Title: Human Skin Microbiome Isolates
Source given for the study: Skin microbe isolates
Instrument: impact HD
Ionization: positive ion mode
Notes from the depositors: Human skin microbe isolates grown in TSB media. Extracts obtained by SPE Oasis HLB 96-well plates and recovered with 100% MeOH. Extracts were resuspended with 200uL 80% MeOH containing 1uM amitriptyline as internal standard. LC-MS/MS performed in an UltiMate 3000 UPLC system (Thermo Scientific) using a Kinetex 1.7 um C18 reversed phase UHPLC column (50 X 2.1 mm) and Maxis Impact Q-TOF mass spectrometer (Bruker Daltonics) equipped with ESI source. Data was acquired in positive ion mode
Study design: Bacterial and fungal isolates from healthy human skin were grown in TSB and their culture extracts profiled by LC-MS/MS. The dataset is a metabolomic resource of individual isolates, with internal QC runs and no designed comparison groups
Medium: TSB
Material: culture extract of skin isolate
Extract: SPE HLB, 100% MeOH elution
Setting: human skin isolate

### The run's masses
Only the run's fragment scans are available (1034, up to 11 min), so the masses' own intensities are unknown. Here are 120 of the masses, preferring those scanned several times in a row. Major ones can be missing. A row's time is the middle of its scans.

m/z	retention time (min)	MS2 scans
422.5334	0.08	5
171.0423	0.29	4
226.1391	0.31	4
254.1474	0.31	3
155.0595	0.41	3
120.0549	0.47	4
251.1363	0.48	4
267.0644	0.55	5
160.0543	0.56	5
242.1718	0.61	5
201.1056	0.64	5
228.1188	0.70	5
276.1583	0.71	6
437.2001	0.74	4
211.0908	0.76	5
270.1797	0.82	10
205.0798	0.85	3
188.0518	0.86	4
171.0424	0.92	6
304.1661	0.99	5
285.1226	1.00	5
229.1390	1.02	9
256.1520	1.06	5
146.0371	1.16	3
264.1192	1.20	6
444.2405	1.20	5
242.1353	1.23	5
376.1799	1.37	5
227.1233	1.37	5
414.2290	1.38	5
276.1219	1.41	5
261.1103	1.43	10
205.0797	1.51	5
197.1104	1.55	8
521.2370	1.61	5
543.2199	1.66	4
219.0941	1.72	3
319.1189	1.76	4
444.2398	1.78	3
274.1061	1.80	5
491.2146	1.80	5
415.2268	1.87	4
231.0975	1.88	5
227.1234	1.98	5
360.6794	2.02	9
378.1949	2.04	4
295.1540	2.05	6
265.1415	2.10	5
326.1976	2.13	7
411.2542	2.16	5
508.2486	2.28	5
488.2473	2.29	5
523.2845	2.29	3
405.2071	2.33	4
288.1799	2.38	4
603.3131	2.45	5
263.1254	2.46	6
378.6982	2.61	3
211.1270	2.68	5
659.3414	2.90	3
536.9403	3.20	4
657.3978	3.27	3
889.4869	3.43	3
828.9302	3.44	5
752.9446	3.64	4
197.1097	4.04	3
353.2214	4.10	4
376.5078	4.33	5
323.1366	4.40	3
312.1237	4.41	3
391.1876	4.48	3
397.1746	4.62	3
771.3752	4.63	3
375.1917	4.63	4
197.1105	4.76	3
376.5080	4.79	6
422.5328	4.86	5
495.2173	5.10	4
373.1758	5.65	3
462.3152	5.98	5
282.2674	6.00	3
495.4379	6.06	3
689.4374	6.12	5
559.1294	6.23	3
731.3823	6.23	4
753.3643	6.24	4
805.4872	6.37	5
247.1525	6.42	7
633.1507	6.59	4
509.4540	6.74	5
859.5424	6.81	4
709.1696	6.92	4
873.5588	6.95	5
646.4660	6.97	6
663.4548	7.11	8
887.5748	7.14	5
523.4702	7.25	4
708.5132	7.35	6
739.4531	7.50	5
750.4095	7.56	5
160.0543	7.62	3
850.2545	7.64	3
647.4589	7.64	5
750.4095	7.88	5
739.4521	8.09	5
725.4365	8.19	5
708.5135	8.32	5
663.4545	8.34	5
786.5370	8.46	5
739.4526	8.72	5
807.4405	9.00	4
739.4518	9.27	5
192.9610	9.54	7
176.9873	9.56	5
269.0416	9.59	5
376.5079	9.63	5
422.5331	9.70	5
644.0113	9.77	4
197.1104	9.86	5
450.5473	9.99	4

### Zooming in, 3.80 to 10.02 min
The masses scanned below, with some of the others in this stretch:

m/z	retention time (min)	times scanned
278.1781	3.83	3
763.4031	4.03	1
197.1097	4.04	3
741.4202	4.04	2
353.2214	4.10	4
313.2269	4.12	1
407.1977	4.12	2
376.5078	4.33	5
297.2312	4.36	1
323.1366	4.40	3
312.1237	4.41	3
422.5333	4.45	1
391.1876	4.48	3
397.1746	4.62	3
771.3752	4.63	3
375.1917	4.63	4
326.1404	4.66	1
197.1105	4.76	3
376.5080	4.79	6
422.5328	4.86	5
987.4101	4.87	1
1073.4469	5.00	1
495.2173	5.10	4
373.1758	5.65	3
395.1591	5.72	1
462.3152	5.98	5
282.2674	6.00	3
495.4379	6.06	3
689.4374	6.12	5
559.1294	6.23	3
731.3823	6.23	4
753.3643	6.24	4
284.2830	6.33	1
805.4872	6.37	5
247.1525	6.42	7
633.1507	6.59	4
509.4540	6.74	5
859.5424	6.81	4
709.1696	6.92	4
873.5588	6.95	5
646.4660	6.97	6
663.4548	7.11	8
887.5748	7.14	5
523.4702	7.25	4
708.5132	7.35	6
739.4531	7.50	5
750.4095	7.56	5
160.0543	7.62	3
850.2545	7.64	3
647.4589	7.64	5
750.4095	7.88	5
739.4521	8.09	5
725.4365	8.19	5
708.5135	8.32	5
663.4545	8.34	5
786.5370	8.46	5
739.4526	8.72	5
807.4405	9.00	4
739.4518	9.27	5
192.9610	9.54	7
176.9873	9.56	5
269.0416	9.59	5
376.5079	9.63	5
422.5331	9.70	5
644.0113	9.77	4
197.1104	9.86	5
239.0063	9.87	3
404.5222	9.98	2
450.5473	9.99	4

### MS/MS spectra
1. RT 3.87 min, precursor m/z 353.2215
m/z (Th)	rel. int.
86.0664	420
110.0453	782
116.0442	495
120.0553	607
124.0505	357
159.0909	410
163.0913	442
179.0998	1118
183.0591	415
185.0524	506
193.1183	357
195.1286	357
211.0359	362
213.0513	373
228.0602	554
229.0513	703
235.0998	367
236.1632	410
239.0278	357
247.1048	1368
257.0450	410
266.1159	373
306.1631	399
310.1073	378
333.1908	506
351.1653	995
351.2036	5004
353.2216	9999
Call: Low-mass fragments fit 124.0505 C5H6N3O+, 120.0553 C6H6N3+. Formula: undetermined. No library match.

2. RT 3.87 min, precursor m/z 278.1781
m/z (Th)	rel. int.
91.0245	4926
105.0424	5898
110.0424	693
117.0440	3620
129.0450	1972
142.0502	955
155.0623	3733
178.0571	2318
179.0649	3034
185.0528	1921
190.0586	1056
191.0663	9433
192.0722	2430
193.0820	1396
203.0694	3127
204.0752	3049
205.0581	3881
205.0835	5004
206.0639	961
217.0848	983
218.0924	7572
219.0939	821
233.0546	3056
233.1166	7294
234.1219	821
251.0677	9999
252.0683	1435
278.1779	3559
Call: Formula: undetermined. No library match.

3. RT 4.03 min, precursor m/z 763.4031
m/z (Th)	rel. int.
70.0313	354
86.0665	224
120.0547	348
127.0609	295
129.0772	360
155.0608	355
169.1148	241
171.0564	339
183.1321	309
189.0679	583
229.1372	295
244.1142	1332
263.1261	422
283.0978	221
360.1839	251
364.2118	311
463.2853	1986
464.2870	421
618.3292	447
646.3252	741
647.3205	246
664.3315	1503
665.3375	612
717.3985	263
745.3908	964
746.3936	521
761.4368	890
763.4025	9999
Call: Losses from the precursor: H2O to 745.3908. Low-mass fragments fit 155.0608 C10H7N2+. Formula: undetermined. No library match.

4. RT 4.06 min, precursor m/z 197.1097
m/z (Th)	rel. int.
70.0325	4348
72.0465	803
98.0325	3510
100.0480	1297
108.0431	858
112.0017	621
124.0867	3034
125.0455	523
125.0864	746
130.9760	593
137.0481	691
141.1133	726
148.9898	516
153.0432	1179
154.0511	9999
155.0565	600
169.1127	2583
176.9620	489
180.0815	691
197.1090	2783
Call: Formula: undetermined. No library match.

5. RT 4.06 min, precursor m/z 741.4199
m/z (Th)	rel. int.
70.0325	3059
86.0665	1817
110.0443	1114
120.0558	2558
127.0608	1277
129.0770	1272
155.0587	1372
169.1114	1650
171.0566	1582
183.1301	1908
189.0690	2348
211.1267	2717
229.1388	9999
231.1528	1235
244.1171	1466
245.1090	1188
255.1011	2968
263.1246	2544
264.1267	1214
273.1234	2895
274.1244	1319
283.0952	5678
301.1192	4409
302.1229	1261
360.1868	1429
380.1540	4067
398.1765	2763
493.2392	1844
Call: Low-mass fragments fit 120.0558 C6H6N3+. Formula: undetermined. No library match.

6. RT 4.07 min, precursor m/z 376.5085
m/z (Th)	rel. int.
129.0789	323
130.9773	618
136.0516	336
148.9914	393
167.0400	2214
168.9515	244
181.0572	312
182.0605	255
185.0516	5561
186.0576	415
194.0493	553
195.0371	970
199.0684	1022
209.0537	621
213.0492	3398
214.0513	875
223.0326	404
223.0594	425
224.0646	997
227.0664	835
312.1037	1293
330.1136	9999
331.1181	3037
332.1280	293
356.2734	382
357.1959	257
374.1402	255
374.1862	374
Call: Reads as inorganic or metal-containing ion. This scan alone may not settle the call. Estimated probability 0.60.

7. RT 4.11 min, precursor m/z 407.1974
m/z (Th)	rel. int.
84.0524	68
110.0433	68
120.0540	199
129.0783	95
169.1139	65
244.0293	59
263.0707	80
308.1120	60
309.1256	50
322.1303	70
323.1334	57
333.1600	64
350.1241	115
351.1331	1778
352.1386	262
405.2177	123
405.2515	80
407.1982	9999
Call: Losses from the precursor: C4H8 to 351.1331. Candidate ion formulas, none certain: C24H27N2O4+, score 0.50. If right, neutral C24H26N2O4, [M+H]+. Under C24H27N2O4+: fragments: 351.1331 C20H19N2O4+, 263.0707 C17H11O3+. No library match.

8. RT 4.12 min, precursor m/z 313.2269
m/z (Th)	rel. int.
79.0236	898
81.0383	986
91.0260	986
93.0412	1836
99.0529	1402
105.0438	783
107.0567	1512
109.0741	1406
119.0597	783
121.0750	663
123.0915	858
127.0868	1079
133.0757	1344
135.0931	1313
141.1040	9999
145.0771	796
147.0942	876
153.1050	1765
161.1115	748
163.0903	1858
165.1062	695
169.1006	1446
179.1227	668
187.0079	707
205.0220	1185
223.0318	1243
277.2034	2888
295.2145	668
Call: Low-mass fragments fit 133.0757 C8H9N2+, 127.0868 C6H11N2O+, 123.0915 C7H11N2+. Formula: undetermined. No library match.

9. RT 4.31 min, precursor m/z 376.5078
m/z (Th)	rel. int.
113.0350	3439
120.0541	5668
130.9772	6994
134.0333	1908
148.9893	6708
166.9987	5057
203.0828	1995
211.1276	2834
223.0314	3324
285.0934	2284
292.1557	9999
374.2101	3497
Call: Reads as inorganic or metal-containing ion. This scan alone may not settle the call. Estimated probability 0.78.

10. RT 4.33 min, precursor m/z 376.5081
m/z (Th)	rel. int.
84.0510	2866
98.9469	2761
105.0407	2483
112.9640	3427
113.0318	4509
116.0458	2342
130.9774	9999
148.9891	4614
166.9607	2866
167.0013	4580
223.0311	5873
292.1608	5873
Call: Reads as inorganic or metal-containing ion. This scan alone may not settle the call. Estimated probability 0.77.

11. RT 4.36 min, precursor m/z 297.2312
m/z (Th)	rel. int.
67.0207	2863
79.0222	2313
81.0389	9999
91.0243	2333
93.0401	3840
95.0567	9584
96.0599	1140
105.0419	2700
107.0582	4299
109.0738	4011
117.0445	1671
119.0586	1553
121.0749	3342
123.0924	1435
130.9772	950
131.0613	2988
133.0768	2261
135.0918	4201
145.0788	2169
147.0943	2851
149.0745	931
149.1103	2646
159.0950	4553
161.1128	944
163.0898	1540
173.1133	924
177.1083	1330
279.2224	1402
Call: Low-mass fragments fit 135.0918 C8H11N2+, 117.0445 C7H5N2+. Formula: undetermined. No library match.

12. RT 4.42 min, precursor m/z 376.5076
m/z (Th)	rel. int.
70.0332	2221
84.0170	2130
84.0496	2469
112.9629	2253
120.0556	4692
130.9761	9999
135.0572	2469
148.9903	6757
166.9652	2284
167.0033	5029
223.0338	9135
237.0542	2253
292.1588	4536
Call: Reads as inorganic or metal-containing ion. This scan alone may not settle the call. Estimated probability 0.78.

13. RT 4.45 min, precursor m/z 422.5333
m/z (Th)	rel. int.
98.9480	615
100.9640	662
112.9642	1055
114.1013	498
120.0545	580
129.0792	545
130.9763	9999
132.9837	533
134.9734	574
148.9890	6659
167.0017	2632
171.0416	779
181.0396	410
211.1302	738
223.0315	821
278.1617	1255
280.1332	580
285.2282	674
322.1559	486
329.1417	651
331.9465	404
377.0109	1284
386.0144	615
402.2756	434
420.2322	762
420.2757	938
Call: Reads as inorganic or metal-containing ion. Estimated probability 0.80.

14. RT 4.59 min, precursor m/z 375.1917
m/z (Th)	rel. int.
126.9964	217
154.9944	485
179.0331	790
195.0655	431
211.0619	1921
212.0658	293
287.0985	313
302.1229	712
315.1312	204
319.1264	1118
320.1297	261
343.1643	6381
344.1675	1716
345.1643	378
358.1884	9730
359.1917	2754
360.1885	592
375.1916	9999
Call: Losses from the precursor: CH4O to 343.1643. Tentative composition C20H27N2O5+. This ion alone may not settle the call. Estimated probability 0.63.

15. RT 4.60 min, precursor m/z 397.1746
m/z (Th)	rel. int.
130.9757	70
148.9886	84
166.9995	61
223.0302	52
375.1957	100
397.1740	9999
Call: Tentative composition C20H26N2NaO5+. This scan alone may not settle the call.

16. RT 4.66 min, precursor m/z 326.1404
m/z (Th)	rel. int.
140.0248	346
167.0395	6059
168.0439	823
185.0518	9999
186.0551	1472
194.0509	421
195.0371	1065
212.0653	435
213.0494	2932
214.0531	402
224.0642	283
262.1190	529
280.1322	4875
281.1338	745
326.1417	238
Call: Tentative composition C19H20NO4+. Much of the strong signal is not assigned to this ion.

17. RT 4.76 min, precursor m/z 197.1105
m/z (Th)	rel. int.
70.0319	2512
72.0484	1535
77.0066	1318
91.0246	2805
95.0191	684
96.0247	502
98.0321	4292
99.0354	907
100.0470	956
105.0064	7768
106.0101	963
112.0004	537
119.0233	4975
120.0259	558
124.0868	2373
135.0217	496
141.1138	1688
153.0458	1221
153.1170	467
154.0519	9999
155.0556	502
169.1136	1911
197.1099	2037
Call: Formula: undetermined. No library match.

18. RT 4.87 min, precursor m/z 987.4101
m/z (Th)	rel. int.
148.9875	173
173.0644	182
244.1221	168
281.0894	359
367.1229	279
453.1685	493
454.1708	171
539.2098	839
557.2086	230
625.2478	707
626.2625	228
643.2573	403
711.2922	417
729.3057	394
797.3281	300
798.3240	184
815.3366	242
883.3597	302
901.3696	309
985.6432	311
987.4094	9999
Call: Ion C44H68NaO23+, likely [M+Na]+ of C44H68O23; structure open. This scan alone may not settle the call. Estimated probability 0.75.
Structure candidates for C44H68O23 [M+Na]+, most likely first: CC(O)CC(=O)OC(C)CC(=O)OC(C)CC(=O)OC(C)CC(=O)OC(C)CC(=O)OC(C)CC(=O)OC(C)CC(=O)OC(C)CC(=O)OC(C)CC(=O)OC(C)CC(=O)OC(C)CC(=O)O (in silico), p=0.11 | none of these, p=0.89

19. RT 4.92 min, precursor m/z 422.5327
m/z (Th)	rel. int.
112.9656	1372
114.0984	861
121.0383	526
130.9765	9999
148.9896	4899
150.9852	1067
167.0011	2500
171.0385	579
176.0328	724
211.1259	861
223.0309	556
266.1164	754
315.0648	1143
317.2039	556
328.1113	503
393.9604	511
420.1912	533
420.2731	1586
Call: Reads as inorganic or metal-containing ion. Estimated probability 0.80.

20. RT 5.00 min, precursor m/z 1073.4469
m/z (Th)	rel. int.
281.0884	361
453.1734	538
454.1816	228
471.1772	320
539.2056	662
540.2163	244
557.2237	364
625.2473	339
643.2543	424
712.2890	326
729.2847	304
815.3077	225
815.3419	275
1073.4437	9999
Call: Tentative composition C48H74NaO25+. This scan alone may not settle the call.

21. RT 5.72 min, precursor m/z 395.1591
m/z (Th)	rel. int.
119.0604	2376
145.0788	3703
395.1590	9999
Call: Tentative composition C20H24N2NaO5+. This scan alone may not settle the call.

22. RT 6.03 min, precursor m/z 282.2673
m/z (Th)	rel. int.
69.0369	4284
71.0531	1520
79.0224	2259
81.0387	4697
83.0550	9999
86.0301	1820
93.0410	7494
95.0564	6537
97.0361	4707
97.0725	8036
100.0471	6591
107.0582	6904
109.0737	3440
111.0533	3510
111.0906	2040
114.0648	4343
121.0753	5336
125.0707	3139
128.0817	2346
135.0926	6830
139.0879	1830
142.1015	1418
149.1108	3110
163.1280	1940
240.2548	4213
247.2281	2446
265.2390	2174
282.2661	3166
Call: Formula: undetermined. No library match.

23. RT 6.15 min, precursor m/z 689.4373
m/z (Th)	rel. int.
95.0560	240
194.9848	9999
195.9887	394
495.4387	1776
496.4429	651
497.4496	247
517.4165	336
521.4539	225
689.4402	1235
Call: Tentative composition C34H67NaO10P+.

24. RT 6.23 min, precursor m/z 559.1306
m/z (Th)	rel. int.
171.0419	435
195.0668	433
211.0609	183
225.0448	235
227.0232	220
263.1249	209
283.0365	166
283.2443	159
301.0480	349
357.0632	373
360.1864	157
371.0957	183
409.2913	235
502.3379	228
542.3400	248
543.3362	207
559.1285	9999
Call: Tentative composition C26H25ClN6NaO3S+. This scan alone may not settle the call. Estimated probability 0.69.
Structure candidates for C26H25ClN6O3S [M+Na]+, most likely first: N#CCCN(C1CCCC1)S(=O)(=O)c1ccc(Nc2ncc3c(n2)-c2ccc(Cl)cc2NC(=O)C3)cc1, p=0.08 | [C-]#[N+]CCN(C1CCCC1)S(=O)(=O)c1ccc(Nc2ncc3c(n2)-c2ccc(Cl)cc2NC(=O)C3)cc1, p=0.03 | none of these, p=0.89

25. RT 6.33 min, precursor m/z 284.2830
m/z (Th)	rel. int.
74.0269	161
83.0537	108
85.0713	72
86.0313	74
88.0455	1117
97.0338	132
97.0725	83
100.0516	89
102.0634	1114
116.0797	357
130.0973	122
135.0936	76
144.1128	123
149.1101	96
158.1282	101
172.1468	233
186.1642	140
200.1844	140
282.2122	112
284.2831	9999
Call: Formula: undetermined. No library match.

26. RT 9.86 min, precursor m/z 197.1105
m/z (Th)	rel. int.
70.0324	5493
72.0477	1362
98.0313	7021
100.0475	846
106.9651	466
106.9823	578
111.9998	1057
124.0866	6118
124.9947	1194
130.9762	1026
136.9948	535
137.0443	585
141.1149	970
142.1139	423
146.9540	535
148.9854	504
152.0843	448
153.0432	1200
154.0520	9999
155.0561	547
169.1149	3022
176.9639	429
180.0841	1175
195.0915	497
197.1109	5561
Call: Losses from the precursor: NH3 to 180.0841, CO to 169.1149. Formula: undetermined. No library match.

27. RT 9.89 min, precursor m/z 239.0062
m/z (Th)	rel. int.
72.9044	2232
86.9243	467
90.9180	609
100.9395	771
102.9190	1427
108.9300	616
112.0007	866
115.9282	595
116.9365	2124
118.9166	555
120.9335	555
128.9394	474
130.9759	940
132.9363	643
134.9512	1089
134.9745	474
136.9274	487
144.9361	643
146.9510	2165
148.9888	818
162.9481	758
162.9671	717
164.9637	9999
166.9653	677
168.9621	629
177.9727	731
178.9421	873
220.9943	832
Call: Reads as inorganic or metal-containing ion. Estimated probability 0.80.

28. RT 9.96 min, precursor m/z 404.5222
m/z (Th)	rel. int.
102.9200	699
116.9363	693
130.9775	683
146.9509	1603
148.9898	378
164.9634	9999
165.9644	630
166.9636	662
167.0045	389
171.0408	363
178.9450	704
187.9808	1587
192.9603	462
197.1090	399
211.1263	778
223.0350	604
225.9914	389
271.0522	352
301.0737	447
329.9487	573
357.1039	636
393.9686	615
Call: Reads as inorganic or metal-containing ion. Estimated probability 0.80.

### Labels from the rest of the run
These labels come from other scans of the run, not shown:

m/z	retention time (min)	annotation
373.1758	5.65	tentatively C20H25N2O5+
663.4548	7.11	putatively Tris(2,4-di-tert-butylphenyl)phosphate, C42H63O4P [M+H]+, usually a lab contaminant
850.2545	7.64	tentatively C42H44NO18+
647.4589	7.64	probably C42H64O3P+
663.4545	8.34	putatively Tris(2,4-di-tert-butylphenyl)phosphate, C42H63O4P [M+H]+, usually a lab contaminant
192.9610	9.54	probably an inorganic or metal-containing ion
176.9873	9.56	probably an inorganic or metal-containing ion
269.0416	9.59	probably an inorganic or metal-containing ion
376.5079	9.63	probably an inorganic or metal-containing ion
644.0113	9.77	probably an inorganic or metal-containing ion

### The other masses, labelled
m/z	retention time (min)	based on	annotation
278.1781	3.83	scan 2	no label
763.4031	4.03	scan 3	no label
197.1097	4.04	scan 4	no label
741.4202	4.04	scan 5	no label
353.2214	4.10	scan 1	no label
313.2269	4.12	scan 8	no label
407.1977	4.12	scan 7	no label
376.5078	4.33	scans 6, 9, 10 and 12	probably an inorganic or metal-containing ion
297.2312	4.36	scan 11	no label
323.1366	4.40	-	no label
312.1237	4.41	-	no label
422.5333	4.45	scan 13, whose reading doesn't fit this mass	no label
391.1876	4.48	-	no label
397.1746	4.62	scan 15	tentatively C20H26N2NaO5+
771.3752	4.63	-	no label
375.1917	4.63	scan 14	tentatively C20H27N2O5+
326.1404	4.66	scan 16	tentatively C19H20NO4+ (the spectrum may be mixed)
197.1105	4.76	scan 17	no label
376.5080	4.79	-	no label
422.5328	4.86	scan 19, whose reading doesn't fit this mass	no label
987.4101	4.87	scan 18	probably C44H68O23 [M+Na]+
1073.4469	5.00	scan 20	tentatively C48H74NaO25+
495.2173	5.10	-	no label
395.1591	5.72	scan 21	tentatively C20H24N2NaO5+
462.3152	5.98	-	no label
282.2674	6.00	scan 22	no label
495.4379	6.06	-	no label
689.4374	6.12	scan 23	tentatively C34H67NaO10P+
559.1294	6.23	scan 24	tentatively C26H25ClN6NaO3S+
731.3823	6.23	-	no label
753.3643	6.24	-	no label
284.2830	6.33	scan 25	no label
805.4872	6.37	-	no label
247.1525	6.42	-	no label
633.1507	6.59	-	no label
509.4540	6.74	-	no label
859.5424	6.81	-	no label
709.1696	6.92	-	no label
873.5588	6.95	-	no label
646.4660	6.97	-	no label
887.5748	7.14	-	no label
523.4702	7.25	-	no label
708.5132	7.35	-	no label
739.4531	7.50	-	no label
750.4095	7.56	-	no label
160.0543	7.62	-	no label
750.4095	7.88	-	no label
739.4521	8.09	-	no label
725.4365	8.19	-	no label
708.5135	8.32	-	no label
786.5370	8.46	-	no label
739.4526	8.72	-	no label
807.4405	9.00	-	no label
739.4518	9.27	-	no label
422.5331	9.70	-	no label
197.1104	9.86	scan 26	no label
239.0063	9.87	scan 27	probably an inorganic or metal-containing ion
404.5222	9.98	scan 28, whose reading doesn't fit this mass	no label
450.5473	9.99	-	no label